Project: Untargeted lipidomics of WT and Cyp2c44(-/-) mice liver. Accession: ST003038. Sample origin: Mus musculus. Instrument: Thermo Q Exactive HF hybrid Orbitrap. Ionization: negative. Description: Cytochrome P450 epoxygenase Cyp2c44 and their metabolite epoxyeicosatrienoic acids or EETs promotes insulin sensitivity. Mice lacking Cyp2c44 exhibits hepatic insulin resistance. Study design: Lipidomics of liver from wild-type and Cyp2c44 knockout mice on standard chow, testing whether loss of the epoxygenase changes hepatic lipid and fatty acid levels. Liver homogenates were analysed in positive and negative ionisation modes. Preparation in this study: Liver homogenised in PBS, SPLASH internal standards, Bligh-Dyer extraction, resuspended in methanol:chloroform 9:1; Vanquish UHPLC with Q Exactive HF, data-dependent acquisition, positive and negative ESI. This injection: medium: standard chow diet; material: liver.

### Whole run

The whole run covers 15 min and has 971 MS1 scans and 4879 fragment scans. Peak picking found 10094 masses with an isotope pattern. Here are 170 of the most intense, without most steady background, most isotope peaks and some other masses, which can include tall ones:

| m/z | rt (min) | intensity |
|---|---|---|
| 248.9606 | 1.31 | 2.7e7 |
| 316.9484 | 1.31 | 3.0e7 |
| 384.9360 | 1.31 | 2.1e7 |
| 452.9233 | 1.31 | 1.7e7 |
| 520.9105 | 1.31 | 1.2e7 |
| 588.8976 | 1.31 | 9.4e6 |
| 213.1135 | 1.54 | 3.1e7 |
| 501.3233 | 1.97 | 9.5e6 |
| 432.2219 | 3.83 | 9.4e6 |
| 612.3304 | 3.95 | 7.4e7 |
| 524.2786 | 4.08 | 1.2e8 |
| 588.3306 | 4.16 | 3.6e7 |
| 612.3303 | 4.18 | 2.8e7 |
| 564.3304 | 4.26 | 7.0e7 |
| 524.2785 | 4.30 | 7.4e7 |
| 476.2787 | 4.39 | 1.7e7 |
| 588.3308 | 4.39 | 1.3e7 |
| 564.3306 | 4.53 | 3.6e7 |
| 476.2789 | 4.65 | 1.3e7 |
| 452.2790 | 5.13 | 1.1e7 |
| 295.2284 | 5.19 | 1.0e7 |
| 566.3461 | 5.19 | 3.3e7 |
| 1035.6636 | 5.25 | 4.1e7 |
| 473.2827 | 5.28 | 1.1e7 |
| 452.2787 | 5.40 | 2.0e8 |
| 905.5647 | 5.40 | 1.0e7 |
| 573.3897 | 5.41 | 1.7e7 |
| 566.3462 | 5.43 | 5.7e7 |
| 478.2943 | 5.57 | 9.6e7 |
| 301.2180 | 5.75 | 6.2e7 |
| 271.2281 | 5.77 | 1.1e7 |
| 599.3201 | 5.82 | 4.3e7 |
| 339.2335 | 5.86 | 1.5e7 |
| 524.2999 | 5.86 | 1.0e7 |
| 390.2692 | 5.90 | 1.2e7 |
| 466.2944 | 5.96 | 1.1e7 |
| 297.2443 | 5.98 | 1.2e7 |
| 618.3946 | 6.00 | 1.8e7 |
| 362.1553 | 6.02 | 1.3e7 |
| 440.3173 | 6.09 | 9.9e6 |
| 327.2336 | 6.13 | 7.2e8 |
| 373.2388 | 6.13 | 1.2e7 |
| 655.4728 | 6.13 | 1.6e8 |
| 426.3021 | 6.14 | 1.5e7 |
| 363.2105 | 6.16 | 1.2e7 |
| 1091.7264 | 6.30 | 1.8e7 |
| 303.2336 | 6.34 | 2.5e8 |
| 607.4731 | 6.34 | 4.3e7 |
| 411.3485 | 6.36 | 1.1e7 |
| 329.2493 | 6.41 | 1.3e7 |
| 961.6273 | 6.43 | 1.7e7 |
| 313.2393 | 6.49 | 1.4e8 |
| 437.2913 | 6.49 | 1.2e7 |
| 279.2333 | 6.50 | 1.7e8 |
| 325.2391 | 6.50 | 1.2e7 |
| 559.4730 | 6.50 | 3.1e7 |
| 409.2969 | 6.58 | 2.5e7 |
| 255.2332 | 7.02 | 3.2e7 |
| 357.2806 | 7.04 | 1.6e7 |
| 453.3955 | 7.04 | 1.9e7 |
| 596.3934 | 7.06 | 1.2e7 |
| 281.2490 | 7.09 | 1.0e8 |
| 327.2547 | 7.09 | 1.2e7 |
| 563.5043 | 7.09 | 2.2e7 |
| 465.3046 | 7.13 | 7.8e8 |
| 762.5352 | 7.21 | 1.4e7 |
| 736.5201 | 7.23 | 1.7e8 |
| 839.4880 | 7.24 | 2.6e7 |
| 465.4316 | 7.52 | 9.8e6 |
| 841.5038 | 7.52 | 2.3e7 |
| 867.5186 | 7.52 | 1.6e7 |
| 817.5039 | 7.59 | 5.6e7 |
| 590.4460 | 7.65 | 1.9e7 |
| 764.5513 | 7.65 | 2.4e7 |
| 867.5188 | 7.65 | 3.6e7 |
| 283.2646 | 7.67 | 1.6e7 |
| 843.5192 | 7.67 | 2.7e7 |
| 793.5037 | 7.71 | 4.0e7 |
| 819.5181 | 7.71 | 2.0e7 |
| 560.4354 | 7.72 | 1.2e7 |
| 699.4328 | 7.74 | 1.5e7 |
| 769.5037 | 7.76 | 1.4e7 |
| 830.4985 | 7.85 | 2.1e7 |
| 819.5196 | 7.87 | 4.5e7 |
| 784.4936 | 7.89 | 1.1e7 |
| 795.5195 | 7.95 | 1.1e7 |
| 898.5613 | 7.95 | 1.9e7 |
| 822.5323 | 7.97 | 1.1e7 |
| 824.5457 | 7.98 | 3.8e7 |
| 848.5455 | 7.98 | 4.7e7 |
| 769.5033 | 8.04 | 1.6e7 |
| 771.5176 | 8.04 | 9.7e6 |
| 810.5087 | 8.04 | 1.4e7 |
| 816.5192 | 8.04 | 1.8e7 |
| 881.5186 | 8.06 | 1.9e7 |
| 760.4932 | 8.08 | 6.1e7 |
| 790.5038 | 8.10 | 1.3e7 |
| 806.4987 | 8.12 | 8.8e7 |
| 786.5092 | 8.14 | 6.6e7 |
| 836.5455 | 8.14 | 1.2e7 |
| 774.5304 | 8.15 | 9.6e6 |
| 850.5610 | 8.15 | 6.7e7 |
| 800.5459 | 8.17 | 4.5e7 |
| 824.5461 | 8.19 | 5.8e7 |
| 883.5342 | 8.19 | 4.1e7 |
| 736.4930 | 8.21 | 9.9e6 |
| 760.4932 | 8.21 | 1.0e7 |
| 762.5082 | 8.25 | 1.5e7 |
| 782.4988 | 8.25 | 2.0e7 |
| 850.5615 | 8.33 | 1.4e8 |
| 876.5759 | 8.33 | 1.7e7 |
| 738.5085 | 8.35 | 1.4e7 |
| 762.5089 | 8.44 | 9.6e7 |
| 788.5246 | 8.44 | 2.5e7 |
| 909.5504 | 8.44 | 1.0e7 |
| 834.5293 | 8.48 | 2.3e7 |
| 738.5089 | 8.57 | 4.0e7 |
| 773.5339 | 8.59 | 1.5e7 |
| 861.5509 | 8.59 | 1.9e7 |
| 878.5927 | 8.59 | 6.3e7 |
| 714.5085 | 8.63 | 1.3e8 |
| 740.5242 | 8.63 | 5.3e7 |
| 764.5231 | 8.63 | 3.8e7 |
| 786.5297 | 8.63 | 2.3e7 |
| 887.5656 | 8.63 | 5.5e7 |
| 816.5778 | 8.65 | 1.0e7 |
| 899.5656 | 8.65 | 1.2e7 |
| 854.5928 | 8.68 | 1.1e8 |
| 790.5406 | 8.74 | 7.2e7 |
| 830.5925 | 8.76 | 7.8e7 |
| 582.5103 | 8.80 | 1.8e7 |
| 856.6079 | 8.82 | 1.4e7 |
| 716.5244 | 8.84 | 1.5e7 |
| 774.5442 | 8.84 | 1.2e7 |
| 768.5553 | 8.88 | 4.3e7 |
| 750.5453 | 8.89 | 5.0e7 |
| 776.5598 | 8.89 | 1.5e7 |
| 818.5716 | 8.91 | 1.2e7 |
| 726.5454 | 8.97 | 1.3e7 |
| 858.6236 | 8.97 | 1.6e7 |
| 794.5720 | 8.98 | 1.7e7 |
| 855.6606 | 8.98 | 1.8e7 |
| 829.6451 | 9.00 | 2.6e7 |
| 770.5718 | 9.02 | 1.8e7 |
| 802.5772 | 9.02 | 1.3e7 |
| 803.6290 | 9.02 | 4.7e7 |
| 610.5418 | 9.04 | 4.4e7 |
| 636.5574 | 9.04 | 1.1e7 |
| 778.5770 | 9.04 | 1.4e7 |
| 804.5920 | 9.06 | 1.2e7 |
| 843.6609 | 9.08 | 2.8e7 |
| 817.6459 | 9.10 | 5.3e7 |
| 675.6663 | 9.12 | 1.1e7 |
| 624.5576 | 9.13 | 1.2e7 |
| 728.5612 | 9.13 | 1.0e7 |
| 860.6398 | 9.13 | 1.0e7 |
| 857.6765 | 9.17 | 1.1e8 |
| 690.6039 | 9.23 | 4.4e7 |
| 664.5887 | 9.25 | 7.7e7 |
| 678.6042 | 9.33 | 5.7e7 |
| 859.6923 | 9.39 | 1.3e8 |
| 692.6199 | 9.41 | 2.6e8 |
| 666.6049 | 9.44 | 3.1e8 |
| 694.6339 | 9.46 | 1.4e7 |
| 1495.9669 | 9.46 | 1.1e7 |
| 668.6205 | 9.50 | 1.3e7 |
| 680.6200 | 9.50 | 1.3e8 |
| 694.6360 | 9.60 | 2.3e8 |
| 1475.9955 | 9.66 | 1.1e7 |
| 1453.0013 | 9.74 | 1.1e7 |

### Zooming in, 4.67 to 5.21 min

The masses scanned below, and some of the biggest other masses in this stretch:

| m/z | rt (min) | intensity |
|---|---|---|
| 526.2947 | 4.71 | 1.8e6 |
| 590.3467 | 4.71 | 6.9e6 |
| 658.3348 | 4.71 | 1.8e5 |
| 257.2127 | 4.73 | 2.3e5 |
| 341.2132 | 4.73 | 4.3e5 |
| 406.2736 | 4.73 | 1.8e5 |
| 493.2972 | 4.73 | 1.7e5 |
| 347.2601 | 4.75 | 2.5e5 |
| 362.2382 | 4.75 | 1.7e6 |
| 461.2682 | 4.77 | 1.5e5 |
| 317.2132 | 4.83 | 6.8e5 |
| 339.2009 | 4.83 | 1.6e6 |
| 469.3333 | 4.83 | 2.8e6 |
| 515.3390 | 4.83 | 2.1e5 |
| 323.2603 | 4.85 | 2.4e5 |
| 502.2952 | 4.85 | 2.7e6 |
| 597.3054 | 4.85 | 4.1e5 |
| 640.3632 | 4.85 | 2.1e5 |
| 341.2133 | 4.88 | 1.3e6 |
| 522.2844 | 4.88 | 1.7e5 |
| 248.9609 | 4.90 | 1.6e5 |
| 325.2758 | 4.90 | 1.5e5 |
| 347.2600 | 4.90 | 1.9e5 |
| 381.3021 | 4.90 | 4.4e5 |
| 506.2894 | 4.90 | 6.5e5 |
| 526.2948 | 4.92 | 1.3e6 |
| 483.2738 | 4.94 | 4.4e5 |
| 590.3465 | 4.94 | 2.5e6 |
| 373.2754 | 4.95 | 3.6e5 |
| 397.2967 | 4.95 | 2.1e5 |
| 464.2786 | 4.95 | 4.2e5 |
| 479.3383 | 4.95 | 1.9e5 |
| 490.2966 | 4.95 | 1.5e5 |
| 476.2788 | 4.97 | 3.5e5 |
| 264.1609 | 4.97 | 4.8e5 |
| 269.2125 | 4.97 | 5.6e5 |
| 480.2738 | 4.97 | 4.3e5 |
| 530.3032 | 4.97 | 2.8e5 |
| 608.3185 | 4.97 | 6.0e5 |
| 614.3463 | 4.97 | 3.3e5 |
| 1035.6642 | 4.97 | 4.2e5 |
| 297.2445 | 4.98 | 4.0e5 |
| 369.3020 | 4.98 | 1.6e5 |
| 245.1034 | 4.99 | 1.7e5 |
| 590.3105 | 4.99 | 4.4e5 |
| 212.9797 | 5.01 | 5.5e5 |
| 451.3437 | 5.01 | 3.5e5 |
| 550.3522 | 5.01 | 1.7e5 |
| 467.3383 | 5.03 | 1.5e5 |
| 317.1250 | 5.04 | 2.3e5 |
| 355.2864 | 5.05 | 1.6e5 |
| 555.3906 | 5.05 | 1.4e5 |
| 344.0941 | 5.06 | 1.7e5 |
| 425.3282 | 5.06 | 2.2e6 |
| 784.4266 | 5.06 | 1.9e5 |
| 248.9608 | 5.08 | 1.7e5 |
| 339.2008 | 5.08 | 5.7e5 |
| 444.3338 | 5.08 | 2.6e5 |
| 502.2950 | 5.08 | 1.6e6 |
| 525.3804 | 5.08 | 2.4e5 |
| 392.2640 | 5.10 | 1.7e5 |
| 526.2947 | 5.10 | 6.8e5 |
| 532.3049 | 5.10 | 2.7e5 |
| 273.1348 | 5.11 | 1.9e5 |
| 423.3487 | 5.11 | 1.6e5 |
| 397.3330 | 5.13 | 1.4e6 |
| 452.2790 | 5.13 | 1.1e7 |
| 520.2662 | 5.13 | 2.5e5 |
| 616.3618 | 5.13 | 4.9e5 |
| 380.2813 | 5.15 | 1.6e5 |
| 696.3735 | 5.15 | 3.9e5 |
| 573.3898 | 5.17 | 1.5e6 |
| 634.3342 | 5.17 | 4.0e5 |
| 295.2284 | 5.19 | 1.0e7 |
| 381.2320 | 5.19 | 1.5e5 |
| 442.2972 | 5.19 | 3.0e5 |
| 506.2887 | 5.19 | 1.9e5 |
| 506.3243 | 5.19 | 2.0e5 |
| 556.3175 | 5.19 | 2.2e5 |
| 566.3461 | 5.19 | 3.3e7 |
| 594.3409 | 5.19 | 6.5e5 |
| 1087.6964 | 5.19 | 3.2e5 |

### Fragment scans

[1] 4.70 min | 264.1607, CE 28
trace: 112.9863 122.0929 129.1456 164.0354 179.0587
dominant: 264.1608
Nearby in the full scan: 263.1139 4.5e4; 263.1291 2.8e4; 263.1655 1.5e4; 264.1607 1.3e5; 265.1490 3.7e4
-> Tentative composition C15H22NO3-.

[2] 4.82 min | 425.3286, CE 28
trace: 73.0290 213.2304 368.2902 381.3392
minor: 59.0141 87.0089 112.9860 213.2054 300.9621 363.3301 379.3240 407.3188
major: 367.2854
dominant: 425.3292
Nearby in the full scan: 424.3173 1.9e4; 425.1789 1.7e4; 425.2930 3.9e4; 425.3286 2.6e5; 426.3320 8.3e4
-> Tentative composition C25H45O5-.
Peak assignments:
m/z 59.0141 C2H3O2-
m/z 73.0290 C3H5O2-
m/z 87.0089 C3H3O3-
m/z 367.2854 C22H39O4- (C3H6O lost)
m/z 381.3392 C24H45O3- (CO2 lost)
m/z 407.3188 C25H43O4- (H2O lost)
m/z 425.3292 C25H45O5- (precursor)

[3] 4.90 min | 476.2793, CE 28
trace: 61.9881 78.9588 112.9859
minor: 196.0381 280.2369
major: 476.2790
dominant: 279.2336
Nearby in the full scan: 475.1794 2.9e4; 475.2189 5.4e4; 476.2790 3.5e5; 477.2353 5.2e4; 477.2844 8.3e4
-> Level 3: LPE 18:2 | C23H44NO7P | [M-H]-.
Peak assignments:
m/z 196.0381 C5H11NO5P-
m/z 279.2336 C18H31O2-
m/z 476.2790 C23H43NO7P- (precursor)

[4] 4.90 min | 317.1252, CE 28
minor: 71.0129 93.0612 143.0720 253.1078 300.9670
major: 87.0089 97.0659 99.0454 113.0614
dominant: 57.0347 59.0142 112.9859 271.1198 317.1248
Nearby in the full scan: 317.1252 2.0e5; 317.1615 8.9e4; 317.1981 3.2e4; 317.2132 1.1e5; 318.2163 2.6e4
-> Ion formula C14H21O8-; adduct and structure open.
Peak assignments:
m/z 57.0347 C3H5O-
m/z 59.0142 C2H3O2-
m/z 87.0089 C3H3O3-
m/z 97.0659 C6H9O-
m/z 99.0454 C5H7O2-
m/z 113.0614 C6H9O2-
m/z 143.0720 C7H11O3-
m/z 253.1078 C13H17O5- (CH2O2 + H2O lost)
m/z 271.1198 C13H19O6- (CH2O2 lost)
m/z 317.1248 C14H21O8- (precursor)

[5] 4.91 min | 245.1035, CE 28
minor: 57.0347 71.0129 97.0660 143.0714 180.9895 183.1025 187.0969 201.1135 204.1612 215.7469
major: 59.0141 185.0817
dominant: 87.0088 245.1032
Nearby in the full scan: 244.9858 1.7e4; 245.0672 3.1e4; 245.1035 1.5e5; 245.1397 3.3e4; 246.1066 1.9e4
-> Ion formula C11H17O6-; adduct and structure open.
Peak assignments:
m/z 57.0347 C3H5O-
m/z 59.0141 C2H3O2-
m/z 87.0088 C3H3O3-
m/z 97.0660 C6H9O-
m/z 143.0714 C7H11O3-
m/z 183.1025 C10H15O3- (CH2O3 lost)
m/z 185.0817 C9H13O4- (C2H4O2 lost)
m/z 187.0969 C9H15O4- (C2H2O2 lost)
m/z 201.1135 C10H17O4- (CO2 lost)
m/z 245.1032 C11H17O6- (precursor)

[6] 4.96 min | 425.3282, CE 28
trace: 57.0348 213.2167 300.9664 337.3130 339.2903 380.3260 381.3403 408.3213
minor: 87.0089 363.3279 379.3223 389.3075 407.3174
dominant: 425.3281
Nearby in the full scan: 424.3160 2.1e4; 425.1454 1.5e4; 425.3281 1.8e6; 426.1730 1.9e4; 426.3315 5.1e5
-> Ion formula C25H45O5-; adduct and structure open.
Peak assignments:
m/z 57.0348 C3H5O-
m/z 87.0089 C3H3O3-
m/z 337.3130 C22H41O2- (C3H4O3 lost)
m/z 339.2903 C21H39O3- (C4H6O2 lost)
m/z 363.3279 C24H43O2- (CH2O3 lost)
m/z 379.3223 C24H43O3- (CH2O2 lost)
m/z 389.3075 C25H41O3- (2 H2O lost)
m/z 407.3174 C25H43O4- (H2O lost)
m/z 425.3281 C25H45O5- (precursor)

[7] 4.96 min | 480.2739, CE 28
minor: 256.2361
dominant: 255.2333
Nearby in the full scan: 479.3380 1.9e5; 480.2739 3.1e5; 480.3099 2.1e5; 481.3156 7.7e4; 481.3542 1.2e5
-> C22H43NO8P-; most likely C22H44NO8P as [M-H]-. No structure assigned. Class: Glycerophospholipids.
Candidates for C22H44NO8P [M-H]-, with the chance of each:
CCCCCCCCCCCCCCCC(=O)OCC(O)COP(=O)(O)OCCNC=O (in silico): 10%
CCCCCCCCCCCCCCCC(=O)OCC(COP(=O)(O)OCCN)OC=O (in silico): 7%
other: 83%
Peak assignments:
m/z 255.2333 C16H31O2-

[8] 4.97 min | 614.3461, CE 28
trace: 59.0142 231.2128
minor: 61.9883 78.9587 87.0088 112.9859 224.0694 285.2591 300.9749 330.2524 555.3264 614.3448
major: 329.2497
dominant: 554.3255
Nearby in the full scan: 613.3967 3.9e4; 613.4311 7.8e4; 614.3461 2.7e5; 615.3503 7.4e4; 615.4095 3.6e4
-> Fragments are those of a lysophosphatidylcholine. Mass fits LPC 22:5, C30H52NO7P, as [M+HCOO]-.
Peak assignments:
m/z 59.0142 C2H3O2-
m/z 78.9587 O3P-
m/z 87.0088 C3H3O3-
m/z 224.0694 C7H15NO5P-
m/z 231.2128 C17H27-
m/z 285.2591 C21H33-
m/z 300.9749 C10H6O9P-
m/z 329.2497 C22H33O2-
m/z 554.3255 C29H49NO7P- (C2H4O2 lost)
m/z 614.3448 C31H53NO9P- (precursor)

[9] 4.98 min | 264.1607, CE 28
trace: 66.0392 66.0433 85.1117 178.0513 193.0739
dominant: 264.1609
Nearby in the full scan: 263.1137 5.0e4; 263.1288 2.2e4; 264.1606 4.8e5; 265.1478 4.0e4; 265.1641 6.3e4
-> Tentative composition C15H22NO3-.

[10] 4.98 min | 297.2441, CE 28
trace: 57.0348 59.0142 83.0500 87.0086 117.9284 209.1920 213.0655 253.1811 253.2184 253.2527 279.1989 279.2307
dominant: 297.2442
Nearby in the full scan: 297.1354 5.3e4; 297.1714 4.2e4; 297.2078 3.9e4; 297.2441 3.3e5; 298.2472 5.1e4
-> Ion formula C18H33O3-; adduct and structure open.
Peak assignments:
m/z 57.0348 C3H5O-
m/z 59.0142 C2H3O2-
m/z 83.0500 C5H7O-
m/z 87.0086 C3H3O3-
m/z 209.1920 C14H25O- (C4H8O2 lost)
m/z 253.1811 C15H25O3- (C3H8 lost)
m/z 253.2184 C16H29O2- (C2H4O lost)
m/z 297.2442 C18H33O3- (precursor)

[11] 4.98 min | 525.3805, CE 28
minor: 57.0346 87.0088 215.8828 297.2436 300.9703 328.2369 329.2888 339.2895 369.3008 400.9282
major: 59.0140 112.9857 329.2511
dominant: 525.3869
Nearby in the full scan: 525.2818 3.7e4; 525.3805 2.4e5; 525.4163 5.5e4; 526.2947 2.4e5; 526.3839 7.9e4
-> By mass alone: 87.0088 C3H3O3-, 59.0140 C2H3O2-, 57.0346 C3H5O-.

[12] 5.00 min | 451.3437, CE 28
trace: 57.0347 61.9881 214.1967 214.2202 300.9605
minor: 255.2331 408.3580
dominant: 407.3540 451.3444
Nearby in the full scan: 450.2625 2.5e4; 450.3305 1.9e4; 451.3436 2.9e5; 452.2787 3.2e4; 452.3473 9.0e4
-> Tentative composition C27H47O5-. A better scan would help confirm this.
Peak assignments:
m/z 57.0347 C3H5O-
m/z 255.2331 C16H31O2-
m/z 407.3540 C26H47O3- (CO2 lost)
m/z 451.3444 C27H47O5- (precursor)

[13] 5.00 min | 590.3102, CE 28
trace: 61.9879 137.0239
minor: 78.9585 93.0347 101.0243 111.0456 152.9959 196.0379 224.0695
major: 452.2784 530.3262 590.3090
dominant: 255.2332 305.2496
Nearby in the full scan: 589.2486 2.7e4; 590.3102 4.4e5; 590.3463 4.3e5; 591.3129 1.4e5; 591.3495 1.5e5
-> Tentative composition C28H49NO10P-.
Peak assignments:
m/z 78.9585 O3P-
m/z 93.0347 C6H5O-
m/z 101.0243 C4H5O3-
m/z 111.0456 C6H7O2-
m/z 137.0239 C7H5O3-
m/z 152.9959 C3H6O5P-
m/z 196.0379 C5H11NO5P-
m/z 224.0695 C7H15NO5P-
m/z 255.2332 C16H31O2-
m/z 305.2496 C20H33O2-
m/z 452.2784 C21H43NO7P-
m/z 590.3090 C28H49NO10P- (precursor)

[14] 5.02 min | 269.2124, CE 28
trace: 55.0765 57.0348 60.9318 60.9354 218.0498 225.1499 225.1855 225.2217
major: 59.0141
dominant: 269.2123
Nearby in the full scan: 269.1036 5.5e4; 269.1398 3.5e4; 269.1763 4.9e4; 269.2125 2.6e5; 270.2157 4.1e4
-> Ion formula C16H29O3-; adduct and structure open.
Peak assignments:
m/z 57.0348 C3H5O-
m/z 59.0141 C2H3O2-
m/z 225.1499 C13H21O3- (C3H8 lost)
m/z 225.1855 C14H25O2- (C2H4O lost)
m/z 269.2123 C16H29O3- (precursor)

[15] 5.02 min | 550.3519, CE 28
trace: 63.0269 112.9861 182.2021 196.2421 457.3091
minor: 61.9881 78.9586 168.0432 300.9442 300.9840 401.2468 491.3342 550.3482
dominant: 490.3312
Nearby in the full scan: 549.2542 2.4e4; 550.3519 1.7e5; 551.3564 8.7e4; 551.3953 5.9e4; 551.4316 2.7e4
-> Ion formula C27H53NO8P-; adduct and structure open. Class: Glycerophospholipids.
Peak assignments:
m/z 78.9586 O3P-
m/z 168.0432 C4H11NO4P-
m/z 401.2468 C21H38O5P-
m/z 457.3091 C25H46O5P- (C2H7NO3 lost)
m/z 490.3312 C25H49NO6P- (C2H4O2 lost)
m/z 550.3482 C27H53NO8P- (precursor)

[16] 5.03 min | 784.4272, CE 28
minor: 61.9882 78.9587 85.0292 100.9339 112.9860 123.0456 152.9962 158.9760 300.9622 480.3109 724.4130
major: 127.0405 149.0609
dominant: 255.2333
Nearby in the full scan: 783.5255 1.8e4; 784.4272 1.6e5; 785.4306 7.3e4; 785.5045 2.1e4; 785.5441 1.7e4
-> By mass alone: 127.0405 C6H7O3-, 123.0456 C7H7O2-, 85.0292 C4H5O2-.

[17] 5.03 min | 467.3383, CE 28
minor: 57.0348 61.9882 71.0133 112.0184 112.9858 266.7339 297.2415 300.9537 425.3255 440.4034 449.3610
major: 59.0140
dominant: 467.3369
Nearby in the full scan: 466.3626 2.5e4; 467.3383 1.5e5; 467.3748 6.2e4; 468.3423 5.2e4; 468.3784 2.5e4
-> Tentative composition C27H47O6-. A better scan would help confirm this.

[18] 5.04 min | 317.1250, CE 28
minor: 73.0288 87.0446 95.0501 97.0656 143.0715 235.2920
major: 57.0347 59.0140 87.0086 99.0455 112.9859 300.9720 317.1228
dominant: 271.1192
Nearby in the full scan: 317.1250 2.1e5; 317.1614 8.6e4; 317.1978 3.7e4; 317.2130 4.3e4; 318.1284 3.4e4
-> Ion formula C14H21O8-; adduct and structure open.
Peak assignments:
m/z 57.0347 C3H5O-
m/z 59.0140 C2H3O2-
m/z 73.0288 C3H5O2-
m/z 87.0086 C3H3O3-
m/z 87.0446 C4H7O2-
m/z 95.0501 C6H7O-
m/z 97.0656 C6H9O-
m/z 99.0455 C5H7O2-
m/z 143.0715 C7H11O3-
m/z 271.1192 C13H19O6- (CH2O2 lost)
m/z 317.1228 C14H21O8- (precursor)

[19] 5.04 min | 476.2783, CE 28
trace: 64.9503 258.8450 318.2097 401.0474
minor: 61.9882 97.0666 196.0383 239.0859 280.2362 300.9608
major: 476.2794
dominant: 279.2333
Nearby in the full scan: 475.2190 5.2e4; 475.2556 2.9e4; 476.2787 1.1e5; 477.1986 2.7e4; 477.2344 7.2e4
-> lysophosphatidylethanolamine; LPE 18:2; C23H44NO7P; [M-H]-.
Peak assignments:
m/z 97.0666 C6H9O-
m/z 196.0383 C5H11NO5P-
m/z 279.2333 C18H31O2-
m/z 476.2794 C23H43NO7P- (precursor)

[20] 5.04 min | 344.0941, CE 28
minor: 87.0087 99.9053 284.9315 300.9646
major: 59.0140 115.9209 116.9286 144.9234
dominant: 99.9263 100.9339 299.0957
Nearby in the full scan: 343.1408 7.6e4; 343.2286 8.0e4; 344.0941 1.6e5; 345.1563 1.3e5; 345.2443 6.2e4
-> By mass alone: 87.0087 C3H3O3-, 59.0140 C2H3O2-.

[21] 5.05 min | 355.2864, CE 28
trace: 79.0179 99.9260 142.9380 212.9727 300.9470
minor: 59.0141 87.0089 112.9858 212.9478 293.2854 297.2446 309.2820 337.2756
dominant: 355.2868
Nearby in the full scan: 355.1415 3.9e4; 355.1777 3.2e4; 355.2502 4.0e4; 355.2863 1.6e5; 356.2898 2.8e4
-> Tentative composition C21H39O4-. Possibly formed in the source. The spectrum may be mixed.

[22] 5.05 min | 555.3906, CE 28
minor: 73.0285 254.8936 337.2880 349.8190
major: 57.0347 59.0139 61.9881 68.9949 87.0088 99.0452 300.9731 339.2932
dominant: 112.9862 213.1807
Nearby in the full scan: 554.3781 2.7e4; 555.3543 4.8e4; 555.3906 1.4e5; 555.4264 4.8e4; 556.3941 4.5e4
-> Tentative composition C31H55O8-. Another ion of the same compound would help confirm this. Some main peaks are unassigned, so the spectrum may be mixed.

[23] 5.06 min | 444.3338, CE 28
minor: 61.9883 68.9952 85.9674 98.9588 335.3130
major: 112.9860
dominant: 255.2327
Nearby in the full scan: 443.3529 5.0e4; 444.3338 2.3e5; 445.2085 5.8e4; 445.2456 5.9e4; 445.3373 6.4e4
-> Ion formula C24H46NO6-; adduct and structure open. A better scan would help confirm this.
Peak assignments:
m/z 255.2327 C16H31O2-

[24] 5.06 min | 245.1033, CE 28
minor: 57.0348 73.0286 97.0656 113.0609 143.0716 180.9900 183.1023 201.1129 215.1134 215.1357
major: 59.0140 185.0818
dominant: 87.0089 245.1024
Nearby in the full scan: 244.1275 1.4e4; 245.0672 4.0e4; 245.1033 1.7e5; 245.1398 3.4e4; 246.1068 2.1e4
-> Ion formula C11H17O6-; adduct and structure open.
Peak assignments:
m/z 57.0348 C3H5O-
m/z 59.0140 C2H3O2-
m/z 87.0089 C3H3O3-
m/z 97.0656 C6H9O-
m/z 113.0609 C6H9O2-
m/z 143.0716 C7H11O3-
m/z 183.1023 C10H15O3- (CH2O3 lost)
m/z 185.0818 C9H13O4- (C2H4O2 lost)
m/z 201.1129 C10H17O4- (CO2 lost)
m/z 245.1024 C11H17O6- (precursor)

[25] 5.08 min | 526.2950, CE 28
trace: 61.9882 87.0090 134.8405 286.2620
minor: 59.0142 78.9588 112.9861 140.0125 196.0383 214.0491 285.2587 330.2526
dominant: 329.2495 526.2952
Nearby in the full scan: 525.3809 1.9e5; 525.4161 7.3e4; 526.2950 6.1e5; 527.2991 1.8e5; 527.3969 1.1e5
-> Fragments are those of a lysophosphatidylethanolamine. Mass fits LPE 22:5, C27H46NO7P, as [M-H]-.
Peak assignments:
m/z 59.0142 C2H3O2-
m/z 78.9588 O3P-
m/z 87.0090 C3H3O3-
m/z 140.0125 C2H7NO4P-
m/z 196.0383 C5H11NO5P-
m/z 214.0491 C5H13NO6P-
m/z 285.2587 C21H33-
m/z 329.2495 C22H33O2-
m/z 526.2952 C27H45NO7P- (precursor)

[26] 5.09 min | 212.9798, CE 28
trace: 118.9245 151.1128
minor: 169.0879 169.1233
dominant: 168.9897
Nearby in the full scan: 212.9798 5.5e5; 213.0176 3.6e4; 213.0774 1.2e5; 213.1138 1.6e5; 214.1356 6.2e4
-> Likely PFBA, O=C(O)C(F)(F)C(F)(F)C(F)(F)F or a close isomer (C4HF7O2, [M-H]-). Class: Alkyl halides.
Candidates for C4HF7O2 [M-H]-, with the chance of each:
PFBA, O=C(O)C(F)(F)C(F)(F)C(F)(F)F: 49%
other: 51%
Peak assignments:
m/z 168.9897 C3F7- (CO2 lost)

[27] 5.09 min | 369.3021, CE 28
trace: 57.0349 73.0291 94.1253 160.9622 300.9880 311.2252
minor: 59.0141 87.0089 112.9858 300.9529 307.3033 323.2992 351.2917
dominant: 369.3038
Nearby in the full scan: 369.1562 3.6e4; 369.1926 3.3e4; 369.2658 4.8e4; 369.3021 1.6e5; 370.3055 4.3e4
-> Ion formula C22H41O4-; adduct and structure open.
Peak assignments:
m/z 57.0349 C3H5O-
m/z 59.0141 C2H3O2-
m/z 73.0291 C3H5O2-
m/z 87.0089 C3H3O3-
m/z 351.2917 C22H39O3- (H2O lost)
m/z 369.3038 C22H41O4- (precursor)

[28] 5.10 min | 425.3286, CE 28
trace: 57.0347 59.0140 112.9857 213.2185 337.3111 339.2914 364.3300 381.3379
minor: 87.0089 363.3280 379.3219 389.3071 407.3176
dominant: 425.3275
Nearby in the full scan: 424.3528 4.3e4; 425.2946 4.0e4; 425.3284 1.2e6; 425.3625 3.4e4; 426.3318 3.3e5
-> Ion formula C25H45O5-; adduct and structure open.
Peak assignments:
m/z 57.0347 C3H5O-
m/z 59.0140 C2H3O2-
m/z 87.0089 C3H3O3-
m/z 337.3111 C22H41O2- (C3H4O3 lost)
m/z 339.2914 C21H39O3- (C4H6O2 lost)
m/z 363.3280 C24H43O2- (CH2O3 lost)
m/z 379.3219 C24H43O3- (CH2O2 lost)
m/z 381.3379 C24H45O3- (CO2 lost)
m/z 389.3071 C25H41O3- (2 H2O lost)
m/z 407.3176 C25H43O4- (H2O lost)
m/z 425.3275 C25H45O5- (precursor)

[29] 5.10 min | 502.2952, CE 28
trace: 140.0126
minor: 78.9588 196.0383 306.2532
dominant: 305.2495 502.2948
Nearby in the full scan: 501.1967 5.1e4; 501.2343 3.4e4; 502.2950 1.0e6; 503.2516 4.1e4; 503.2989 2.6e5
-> lysophosphatidylethanolamine; LPE 20:3; C25H46NO7P; [M-H]-. Double-bond position and branching are not determined.
Peak assignments:
m/z 78.9588 O3P-
m/z 196.0383 C5H11NO5P-
m/z 305.2495 C20H33O2-
m/z 502.2948 C25H45NO7P- (precursor)

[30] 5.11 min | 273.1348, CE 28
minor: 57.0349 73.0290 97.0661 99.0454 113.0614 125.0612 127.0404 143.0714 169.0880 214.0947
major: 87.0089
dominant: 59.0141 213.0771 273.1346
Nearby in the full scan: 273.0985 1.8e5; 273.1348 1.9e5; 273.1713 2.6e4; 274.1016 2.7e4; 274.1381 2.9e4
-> Ion formula C13H21O6-; adduct and structure open.
Peak assignments:
m/z 57.0349 C3H5O-
m/z 59.0141 C2H3O2-
m/z 73.0290 C3H5O2-
m/z 87.0089 C3H3O3-
m/z 97.0661 C6H9O-
m/z 99.0454 C5H7O2-
m/z 113.0614 C6H9O2-
m/z 125.0612 C7H9O2-
m/z 127.0404 C6H7O3-
m/z 143.0714 C7H11O3-
m/z 169.0880 C9H13O3-
m/z 213.0771 C10H13O5- (C3H8O lost)
m/z 273.1346 C13H21O6- (precursor)

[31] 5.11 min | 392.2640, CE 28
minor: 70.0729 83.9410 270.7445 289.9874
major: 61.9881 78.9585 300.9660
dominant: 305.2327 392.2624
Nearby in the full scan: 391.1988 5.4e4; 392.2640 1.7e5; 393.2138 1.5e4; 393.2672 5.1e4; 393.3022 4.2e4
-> Tentative composition C23H38NO2S-. Another ion of the same compound would help confirm this.

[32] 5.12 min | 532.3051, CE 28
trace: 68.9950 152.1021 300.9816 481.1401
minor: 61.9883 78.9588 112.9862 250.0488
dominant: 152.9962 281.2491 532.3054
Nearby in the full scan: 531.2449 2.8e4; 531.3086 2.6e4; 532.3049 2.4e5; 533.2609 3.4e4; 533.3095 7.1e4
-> Tentative composition C26H47NO8P-. Class: Glycerophospholipids.
Peak assignments:
m/z 78.9588 O3P-
m/z 152.9962 C3H6O5P-
m/z 250.0488 C8H13NO6P-
m/z 281.2491 C18H33O2-
m/z 532.3054 C26H47NO8P- (precursor)

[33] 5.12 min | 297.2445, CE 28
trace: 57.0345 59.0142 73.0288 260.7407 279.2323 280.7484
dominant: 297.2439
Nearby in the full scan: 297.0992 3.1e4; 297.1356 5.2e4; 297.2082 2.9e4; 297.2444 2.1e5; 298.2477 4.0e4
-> Ion formula C18H33O3-; adduct and structure open.
Peak assignments:
m/z 57.0345 C3H5O-
m/z 59.0142 C2H3O2-
m/z 73.0288 C3H5O2-
m/z 279.2323 C18H31O2- (H2O lost)
m/z 297.2439 C18H33O3- (precursor)

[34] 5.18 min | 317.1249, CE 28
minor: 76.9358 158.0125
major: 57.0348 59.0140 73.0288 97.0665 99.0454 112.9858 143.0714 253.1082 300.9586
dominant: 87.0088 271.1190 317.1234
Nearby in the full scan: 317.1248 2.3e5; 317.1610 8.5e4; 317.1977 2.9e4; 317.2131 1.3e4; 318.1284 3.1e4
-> Ion formula C14H21O8-; adduct and structure open.
Peak assignments:
m/z 57.0348 C3H5O-
m/z 59.0140 C2H3O2-
m/z 73.0288 C3H5O2-
m/z 87.0088 C3H3O3-
m/z 97.0665 C6H9O-
m/z 99.0454 C5H7O2-
m/z 143.0714 C7H11O3-
m/z 253.1082 C13H17O5- (CH2O2 + H2O lost)
m/z 271.1190 C13H19O6- (CH2O2 lost)
m/z 317.1234 C14H21O8- (precursor)

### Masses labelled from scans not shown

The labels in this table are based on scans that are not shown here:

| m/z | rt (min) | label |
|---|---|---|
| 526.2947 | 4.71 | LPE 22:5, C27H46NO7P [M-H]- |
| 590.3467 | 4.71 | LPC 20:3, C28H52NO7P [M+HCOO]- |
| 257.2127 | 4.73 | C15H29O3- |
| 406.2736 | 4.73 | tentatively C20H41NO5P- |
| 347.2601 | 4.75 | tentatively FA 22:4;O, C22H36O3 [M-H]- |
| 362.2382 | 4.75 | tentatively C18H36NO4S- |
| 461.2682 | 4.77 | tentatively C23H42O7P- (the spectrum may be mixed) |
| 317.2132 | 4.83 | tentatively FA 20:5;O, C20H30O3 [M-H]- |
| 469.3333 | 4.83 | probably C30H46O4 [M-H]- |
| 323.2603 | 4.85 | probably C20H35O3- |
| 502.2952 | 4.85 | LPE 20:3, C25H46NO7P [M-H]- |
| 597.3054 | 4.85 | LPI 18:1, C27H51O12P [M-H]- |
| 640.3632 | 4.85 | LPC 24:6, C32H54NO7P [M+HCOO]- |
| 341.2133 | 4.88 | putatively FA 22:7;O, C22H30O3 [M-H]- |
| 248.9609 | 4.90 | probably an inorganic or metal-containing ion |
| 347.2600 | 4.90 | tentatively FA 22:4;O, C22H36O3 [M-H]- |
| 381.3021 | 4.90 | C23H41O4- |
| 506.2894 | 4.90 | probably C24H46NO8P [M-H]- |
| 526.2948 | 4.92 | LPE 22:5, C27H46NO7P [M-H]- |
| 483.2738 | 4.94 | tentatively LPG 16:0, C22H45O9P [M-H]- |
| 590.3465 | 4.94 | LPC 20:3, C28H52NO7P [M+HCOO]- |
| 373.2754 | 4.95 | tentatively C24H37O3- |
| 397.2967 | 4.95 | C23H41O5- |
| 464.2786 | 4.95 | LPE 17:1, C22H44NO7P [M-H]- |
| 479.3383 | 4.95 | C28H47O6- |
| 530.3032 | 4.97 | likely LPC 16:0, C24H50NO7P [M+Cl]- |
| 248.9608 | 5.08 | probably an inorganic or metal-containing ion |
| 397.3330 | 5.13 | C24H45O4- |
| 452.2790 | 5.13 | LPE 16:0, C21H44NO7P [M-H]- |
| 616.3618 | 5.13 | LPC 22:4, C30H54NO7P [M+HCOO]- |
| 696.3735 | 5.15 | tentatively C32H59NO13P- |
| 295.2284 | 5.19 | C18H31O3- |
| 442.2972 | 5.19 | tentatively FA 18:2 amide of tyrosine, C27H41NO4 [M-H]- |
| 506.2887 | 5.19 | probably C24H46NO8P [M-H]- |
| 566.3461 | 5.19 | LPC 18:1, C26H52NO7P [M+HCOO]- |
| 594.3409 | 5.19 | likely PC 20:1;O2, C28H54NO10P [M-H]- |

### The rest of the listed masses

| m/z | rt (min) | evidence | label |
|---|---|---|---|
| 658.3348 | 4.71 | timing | probably [M+HCOO+HCOONa]- of the molecule that gives 590.3467 (LPC 20:3) |
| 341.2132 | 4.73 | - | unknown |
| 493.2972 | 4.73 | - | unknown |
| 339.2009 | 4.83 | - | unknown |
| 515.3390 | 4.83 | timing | probably [M+HCOO]- of the molecule that gives 469.3333 (C30H46O4) |
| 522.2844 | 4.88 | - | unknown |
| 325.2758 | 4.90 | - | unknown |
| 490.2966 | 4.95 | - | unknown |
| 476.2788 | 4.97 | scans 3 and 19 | LPE 18:2, C23H44NO7P [M-H]- |
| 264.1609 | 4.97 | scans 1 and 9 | tentatively C15H22NO3- |
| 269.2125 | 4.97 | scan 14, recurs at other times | C16H29O3- (perhaps background, or a peak's tail) |
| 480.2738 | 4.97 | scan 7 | probably C22H44NO8P [M-H]- |
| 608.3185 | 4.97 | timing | probably [M+CF3COO]- of the molecule that gives 530.3032 (likely LPC 16:0) |
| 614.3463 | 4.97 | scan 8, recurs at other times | LPC 22:5, C30H52NO7P [M+HCOO]- (perhaps background, or a peak's tail) |
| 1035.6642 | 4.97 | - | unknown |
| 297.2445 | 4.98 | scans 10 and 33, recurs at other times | C18H33O3- (perhaps background, or a peak's tail) |
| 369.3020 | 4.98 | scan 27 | C22H41O4- |
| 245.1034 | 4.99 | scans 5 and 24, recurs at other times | C11H17O6- (perhaps background, or a peak's tail) |
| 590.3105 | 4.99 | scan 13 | tentatively C28H49NO10P- |
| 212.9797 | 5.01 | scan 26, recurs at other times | likely PFBA or an isomer, C4HF7O2 [M-H]-, usually a lab contaminant (perhaps background, or a peak's tail) |
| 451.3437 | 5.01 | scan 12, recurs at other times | tentatively C27H47O5- (perhaps background, or a peak's tail) |
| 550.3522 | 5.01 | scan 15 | C27H53NO8P- |
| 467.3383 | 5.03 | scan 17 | tentatively C27H47O6- |
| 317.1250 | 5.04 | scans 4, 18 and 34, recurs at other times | C14H21O8- (perhaps background, or a peak's tail) |
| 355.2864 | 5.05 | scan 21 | tentatively C21H39O4- (the spectrum may be mixed) |
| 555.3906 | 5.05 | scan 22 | tentatively C31H55O8- (the spectrum may be mixed) |
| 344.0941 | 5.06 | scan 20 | unknown |
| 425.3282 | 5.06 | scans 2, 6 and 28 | tentatively C25H45O5- |
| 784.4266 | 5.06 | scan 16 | unknown |
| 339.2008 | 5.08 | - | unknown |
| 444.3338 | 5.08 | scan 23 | probably C24H46NO6- |
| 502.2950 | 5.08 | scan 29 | LPE 20:3, C25H46NO7P [M-H]- |
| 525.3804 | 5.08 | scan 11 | unknown |
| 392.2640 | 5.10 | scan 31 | tentatively C23H38NO2S- |
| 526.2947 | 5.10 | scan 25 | LPE 22:5, C27H46NO7P [M-H]- |
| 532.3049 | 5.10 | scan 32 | tentatively C26H47NO8P- |
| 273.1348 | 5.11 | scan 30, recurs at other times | C13H21O6- (perhaps background, or a peak's tail) |
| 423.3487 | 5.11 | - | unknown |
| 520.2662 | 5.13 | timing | probably [M-H+HCOONa]- of the molecule that gives 452.2790 (LPE 16:0) |
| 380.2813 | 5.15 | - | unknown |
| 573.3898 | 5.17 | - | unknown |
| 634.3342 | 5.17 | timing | probably [M+HCOO+HCOONa]- of the molecule that gives 566.3461 (LPC 18:1) |
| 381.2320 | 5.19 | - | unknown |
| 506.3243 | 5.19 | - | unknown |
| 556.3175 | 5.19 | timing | probably [M+Cl]- of the molecule that gives 566.3461 (LPC 18:1) |
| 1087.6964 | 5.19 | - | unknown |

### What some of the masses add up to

- At 4.71 min, 2 masses probably come from one molecule, LPC 20:3 (C28H52NO7P): 590.3467 [M+HCOO]- and 658.3348 [M+HCOO+HCOONa]-.
- At 4.83 min, 2 masses probably come from one molecule, C30H46O4: 469.3333 [M-H]- and 515.3390 [M+HCOO]-.
- At 4.97 min, 2 masses probably come from one molecule, likely LPC 16:0 (C24H50NO7P): 530.3032 [M+Cl]- and 608.3185 [M+CF3COO]-.
- At 5.13 min, 2 masses probably come from one molecule, LPE 16:0 (C21H44NO7P): 452.2790 [M-H]- and 520.2662 [M-H+HCOONa]-.
- At 5.19 min, 3 masses probably come from one molecule, LPC 18:1 (C26H52NO7P): 566.3461 [M+HCOO]-, 556.3175 [M+Cl]- and 634.3342 [M+HCOO+HCOONa]-.